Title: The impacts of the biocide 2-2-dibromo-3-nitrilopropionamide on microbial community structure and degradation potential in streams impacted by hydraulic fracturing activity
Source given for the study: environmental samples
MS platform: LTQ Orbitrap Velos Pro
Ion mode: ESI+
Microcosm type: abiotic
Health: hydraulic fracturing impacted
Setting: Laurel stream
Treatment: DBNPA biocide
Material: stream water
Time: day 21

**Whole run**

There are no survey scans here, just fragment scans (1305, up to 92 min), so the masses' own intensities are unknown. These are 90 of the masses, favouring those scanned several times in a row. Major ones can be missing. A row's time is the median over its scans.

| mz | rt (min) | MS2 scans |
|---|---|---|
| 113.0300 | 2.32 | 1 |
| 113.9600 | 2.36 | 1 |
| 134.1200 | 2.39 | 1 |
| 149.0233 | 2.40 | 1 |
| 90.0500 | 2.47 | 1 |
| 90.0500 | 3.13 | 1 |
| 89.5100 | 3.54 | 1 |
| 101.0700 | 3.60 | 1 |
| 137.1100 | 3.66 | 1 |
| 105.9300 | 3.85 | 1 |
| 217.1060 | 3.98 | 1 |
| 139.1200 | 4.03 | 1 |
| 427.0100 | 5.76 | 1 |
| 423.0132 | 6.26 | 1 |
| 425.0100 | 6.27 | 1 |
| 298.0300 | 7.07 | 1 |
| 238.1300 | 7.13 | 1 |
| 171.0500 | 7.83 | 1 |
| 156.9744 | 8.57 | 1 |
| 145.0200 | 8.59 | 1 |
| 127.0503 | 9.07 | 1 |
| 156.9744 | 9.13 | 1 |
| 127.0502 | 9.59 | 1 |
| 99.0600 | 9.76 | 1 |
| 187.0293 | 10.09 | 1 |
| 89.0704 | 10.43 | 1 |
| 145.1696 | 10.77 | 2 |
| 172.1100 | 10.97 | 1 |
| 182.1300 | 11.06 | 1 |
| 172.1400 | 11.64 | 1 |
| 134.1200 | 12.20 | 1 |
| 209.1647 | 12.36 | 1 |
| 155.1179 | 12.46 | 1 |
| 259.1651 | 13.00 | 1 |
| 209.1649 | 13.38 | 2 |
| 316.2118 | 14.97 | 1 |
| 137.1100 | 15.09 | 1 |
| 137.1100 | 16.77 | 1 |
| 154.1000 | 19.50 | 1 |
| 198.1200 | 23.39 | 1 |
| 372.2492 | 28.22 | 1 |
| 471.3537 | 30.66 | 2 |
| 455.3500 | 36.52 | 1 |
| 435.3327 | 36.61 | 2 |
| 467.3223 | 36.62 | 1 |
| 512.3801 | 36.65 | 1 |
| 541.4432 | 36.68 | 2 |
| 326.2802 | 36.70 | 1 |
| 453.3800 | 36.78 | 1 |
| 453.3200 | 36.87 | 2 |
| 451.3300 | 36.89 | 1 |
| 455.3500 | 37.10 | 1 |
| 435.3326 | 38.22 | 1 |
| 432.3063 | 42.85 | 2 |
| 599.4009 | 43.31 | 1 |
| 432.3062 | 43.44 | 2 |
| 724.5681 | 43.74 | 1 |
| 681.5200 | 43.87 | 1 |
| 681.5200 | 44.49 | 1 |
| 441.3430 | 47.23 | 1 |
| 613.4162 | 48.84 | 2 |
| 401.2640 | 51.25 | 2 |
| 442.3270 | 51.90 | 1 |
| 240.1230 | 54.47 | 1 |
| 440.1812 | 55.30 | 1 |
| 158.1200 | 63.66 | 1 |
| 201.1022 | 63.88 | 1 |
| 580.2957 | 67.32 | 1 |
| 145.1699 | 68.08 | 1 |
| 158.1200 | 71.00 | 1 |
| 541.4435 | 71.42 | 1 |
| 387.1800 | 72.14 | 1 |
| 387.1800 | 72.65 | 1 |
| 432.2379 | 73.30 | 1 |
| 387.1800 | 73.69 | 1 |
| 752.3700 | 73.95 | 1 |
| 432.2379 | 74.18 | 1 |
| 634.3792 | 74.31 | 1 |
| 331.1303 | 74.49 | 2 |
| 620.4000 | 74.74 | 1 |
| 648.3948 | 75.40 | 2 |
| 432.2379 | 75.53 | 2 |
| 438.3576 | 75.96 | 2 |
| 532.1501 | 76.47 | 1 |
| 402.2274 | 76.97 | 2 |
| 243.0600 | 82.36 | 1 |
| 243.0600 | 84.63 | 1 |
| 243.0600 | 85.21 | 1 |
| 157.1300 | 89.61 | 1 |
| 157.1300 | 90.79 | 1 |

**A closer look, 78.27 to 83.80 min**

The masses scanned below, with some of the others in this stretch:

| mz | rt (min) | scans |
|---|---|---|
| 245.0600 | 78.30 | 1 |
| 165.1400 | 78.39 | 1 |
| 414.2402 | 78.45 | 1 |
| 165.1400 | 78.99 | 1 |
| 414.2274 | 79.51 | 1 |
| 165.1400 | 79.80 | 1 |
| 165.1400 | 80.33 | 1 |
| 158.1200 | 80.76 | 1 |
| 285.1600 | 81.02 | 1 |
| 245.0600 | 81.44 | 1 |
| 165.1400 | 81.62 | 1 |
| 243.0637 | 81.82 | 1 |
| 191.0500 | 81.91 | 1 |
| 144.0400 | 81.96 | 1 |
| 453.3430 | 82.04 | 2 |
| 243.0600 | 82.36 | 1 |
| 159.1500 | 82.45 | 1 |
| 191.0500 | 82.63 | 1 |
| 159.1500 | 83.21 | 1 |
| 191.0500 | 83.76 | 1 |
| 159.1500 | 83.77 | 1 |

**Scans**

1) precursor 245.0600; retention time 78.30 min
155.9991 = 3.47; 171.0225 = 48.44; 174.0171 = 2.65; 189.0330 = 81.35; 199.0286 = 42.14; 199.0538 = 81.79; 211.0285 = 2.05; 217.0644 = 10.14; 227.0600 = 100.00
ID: Mass differences fit CO to 217.0644, CH2O2 to 199.0538. Formula: undetermined. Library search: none.

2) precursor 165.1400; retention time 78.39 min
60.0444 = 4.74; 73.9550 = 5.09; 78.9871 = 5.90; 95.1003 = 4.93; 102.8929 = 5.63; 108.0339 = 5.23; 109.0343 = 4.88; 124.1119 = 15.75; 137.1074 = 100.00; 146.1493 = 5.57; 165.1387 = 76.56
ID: By mass alone: 137.1074 C8H13N2+, 124.1119 C8H14N+. Formula: undetermined. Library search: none.

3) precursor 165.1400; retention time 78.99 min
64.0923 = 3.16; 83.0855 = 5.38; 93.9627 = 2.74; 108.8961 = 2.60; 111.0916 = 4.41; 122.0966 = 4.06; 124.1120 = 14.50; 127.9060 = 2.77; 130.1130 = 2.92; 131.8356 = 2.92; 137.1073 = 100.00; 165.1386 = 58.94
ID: C10H17N2+; most likely C10H16N2 as [M+H]+. No structure assigned. Confidence 0.89.
Peaks: 165.1386: C10H17N2+ precursor; 137.1073: C8H13N2+ (loss of C2H4); 124.1120: C8H14N+ (loss of C2H3N); 122.0966: C8H12N+ (loss of C2H5N); 111.0916: C6H11N2+ (loss of C4H6); 83.0855: C6H11+ (loss of C4H6N2)

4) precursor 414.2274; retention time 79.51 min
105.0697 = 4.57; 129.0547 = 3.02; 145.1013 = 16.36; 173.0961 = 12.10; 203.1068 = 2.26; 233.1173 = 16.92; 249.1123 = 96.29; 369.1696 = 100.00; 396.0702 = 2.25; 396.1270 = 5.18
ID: Mass differences fit C2H7N to 369.1696. Formula candidates: C24H32NO5+, score 0.63. Under C24H32NO5+: fragments: 369.1696 C22H25O5+, 249.1123 C14H17O4+, 233.1173 C14H17O3+, 173.0961 C12H13O+, 145.1013 C11H13+, 105.0697 C8H9+. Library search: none.

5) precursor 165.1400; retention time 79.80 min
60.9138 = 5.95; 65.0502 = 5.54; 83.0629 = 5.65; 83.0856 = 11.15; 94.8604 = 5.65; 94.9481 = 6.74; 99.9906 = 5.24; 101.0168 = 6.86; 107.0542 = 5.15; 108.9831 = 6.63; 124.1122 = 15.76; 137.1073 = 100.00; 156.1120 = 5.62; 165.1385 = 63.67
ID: By mass alone: 137.1073 C8H13N2+, 124.1122 C8H14N+, 83.0856 C6H11+. Formula: undetermined. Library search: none.

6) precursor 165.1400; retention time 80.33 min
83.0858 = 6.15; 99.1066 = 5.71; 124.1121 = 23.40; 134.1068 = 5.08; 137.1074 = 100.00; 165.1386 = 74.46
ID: C10H17N2+; most likely C10H16N2 as [M+H]+. No structure assigned. Confidence 0.86.
Peaks: 165.1386: C10H17N2+ precursor; 137.1074: C8H13N2+ (loss of C2H4); 124.1121: C8H14N+ (loss of C2H3N); 83.0858: C6H11+ (loss of C4H6N2)

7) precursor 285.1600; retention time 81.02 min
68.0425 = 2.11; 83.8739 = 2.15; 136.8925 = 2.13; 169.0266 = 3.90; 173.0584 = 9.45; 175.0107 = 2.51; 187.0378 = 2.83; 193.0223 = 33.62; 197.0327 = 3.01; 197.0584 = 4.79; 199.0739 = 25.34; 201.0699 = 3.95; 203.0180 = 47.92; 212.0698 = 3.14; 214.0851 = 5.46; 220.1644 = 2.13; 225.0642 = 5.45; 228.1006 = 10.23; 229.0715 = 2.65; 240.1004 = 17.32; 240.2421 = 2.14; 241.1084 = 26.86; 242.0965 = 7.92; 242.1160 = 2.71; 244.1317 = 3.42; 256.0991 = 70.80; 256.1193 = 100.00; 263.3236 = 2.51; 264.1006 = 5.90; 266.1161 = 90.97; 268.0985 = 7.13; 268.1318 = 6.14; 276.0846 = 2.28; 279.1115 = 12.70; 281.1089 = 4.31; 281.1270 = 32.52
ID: C17H21N2O2+; most likely C17H20N2O2 as [M+H]+. No structure assigned. Much of the strong signal is not assigned to this ion.

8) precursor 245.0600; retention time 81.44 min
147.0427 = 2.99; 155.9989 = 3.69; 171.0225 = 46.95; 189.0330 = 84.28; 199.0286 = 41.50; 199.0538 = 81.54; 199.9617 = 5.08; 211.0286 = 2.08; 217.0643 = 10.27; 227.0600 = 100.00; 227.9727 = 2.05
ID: Mass differences fit CO to 217.0643, CH2O2 to 199.0538. Formula: undetermined. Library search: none.

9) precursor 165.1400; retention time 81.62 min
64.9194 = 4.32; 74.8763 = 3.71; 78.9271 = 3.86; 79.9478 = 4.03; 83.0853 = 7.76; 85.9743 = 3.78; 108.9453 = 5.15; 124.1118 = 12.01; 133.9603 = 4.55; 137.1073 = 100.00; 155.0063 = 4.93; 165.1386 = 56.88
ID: By mass alone: 137.1073 C8H13N2+, 124.1118 C8H14N+, 83.0853 C6H11+. Formula: undetermined. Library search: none.

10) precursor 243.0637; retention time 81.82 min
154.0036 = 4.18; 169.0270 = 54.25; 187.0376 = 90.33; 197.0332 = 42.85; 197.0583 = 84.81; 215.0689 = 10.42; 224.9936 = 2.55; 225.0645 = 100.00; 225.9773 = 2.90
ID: Mass differences fit CO to 215.0689, CH2O2 to 197.0583. Formula: undetermined. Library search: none.

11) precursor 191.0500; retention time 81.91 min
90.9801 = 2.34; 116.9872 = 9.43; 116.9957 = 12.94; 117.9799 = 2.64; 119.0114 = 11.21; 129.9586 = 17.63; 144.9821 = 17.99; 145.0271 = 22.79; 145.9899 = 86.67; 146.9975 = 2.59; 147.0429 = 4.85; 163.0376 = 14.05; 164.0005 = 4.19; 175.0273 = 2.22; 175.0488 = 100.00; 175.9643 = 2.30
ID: Likely calcium adduct ion: CaC5H14N3Cl+. Confidence 0.61.

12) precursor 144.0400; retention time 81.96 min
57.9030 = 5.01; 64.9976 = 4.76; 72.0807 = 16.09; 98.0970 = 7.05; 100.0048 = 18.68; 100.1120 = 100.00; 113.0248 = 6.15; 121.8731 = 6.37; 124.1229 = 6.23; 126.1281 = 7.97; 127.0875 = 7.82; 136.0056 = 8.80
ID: Formula: undetermined. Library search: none.

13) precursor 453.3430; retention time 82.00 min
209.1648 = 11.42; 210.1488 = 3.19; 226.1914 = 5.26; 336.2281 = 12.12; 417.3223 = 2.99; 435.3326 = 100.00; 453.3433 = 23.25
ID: [M+H]+ of C24H44N4O4; best candidate, uncertain: O=C1CCCCC(=O)NCCCCCCNC(=O)CCCCC(=O)NCCCCCCN1. Confidence 0.64. Likely class: Lactams.
Possible structures for C24H44N4O4 [M+H]+ (probability): O=C1CCCCC(=O)NCCCCCCNC(=O)CCCCC(=O)NCCCCCCN1 64%; O=C1CCCCCNC(=O)CCCCCNC(=O)CCCCCNC(=O)CCCCCN1 8%; not listed 28%
Peaks: 453.3433: C24H45N4O4+ precursor; 435.3326: C24H43N4O3+ (loss of H2O); 336.2281: C18H30N3O3+ (loss of C6H15NO); 226.1914: C12H24N3O+; 209.1648: C12H21N2O+

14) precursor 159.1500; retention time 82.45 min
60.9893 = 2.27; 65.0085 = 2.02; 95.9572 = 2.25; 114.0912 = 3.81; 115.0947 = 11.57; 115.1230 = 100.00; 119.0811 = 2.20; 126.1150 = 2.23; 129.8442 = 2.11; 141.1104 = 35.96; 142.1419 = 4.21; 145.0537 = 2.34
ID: C8H19N2O+; most likely C8H18N2O as [M+H]+. No structure assigned. Confidence 0.76.
Peaks: 115.1230: C6H15N2+ (loss of C2H4O)

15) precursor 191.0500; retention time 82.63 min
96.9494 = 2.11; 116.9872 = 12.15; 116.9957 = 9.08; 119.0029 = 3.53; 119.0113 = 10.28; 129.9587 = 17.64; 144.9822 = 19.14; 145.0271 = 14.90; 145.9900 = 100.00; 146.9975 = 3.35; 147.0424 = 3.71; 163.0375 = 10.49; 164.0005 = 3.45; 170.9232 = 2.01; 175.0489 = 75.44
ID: Likely calcium adduct ion: CaC5H14N3Cl+. Confidence 0.61.

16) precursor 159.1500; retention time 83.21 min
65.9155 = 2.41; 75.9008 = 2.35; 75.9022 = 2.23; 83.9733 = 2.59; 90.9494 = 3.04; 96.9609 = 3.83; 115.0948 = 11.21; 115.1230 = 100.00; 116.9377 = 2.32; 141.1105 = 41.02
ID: C8H19N2O+; most likely C8H18N2O as [M+H]+. No structure assigned. Confidence 0.77.
Peaks: 115.1230: C6H15N2+ (loss of C2H4O)

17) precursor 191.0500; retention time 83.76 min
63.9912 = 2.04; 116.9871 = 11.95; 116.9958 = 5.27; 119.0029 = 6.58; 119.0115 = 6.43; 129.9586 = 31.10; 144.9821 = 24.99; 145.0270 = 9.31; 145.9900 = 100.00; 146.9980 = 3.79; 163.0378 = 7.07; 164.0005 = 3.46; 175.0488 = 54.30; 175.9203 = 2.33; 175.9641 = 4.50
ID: Likely calcium adduct ion: CaC5H14N3Cl+. Confidence 0.61.

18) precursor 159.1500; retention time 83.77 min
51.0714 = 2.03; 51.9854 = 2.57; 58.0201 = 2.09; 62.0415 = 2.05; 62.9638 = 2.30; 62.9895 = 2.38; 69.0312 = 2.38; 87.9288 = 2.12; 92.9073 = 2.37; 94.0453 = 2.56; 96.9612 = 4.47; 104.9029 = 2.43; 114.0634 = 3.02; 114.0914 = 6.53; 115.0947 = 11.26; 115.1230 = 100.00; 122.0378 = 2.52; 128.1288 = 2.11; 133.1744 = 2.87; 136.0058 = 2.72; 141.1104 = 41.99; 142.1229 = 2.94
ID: C8H19N2O+; most likely C8H18N2O as [M+H]+. No structure assigned. Confidence 0.76.
Peaks: 115.1230: C6H15N2+ (loss of C2H4O); 114.0914: C6H12NO+ (loss of C2H7N)

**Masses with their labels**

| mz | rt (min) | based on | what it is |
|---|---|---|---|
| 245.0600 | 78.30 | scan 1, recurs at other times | unassigned (perhaps background, or a peak's tail) |
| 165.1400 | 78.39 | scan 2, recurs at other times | unassigned (perhaps background, or a peak's tail) |
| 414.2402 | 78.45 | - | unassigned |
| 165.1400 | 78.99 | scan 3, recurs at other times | probably C10H16N2 [M+H]+ (perhaps background, or a peak's tail) |
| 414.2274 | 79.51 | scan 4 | unassigned |
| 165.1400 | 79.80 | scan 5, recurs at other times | unassigned (perhaps background, or a peak's tail) |
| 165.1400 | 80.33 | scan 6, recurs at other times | probably C10H16N2 [M+H]+ (perhaps background, or a peak's tail) |
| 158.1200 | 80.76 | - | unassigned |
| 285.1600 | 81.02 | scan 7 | probably C17H20N2O2 [M+H]+ (the spectrum may be mixed) |
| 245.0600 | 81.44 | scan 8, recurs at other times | unassigned (perhaps background, or a peak's tail) |
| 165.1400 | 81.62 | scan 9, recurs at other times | unassigned (perhaps background, or a peak's tail) |
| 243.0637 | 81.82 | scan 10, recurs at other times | unassigned (perhaps background, or a peak's tail) |
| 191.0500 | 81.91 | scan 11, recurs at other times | probably a calcium adduct ion (perhaps background, or a peak's tail) |
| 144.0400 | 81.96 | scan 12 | unassigned |
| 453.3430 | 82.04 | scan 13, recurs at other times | tentatively O=C1CCCCC(=O)NCCCCCCNC(=O)CCCCC(=O)NCCCCCCN1, C24H44N4O4 [M+H]+, usually a lab contaminant (perhaps background, or a peak's tail) |
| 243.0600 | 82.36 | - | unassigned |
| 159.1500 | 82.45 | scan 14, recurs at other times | probably C8H18N2O [M+H]+ (perhaps background, or a peak's tail) |
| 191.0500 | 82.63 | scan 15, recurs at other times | probably a calcium adduct ion (perhaps background, or a peak's tail) |
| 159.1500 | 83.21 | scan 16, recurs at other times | probably C8H18N2O [M+H]+ (perhaps background, or a peak's tail) |
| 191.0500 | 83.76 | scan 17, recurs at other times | probably a calcium adduct ion (perhaps background, or a peak's tail) |
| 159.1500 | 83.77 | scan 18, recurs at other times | probably C8H18N2O [M+H]+ (perhaps background, or a peak's tail) |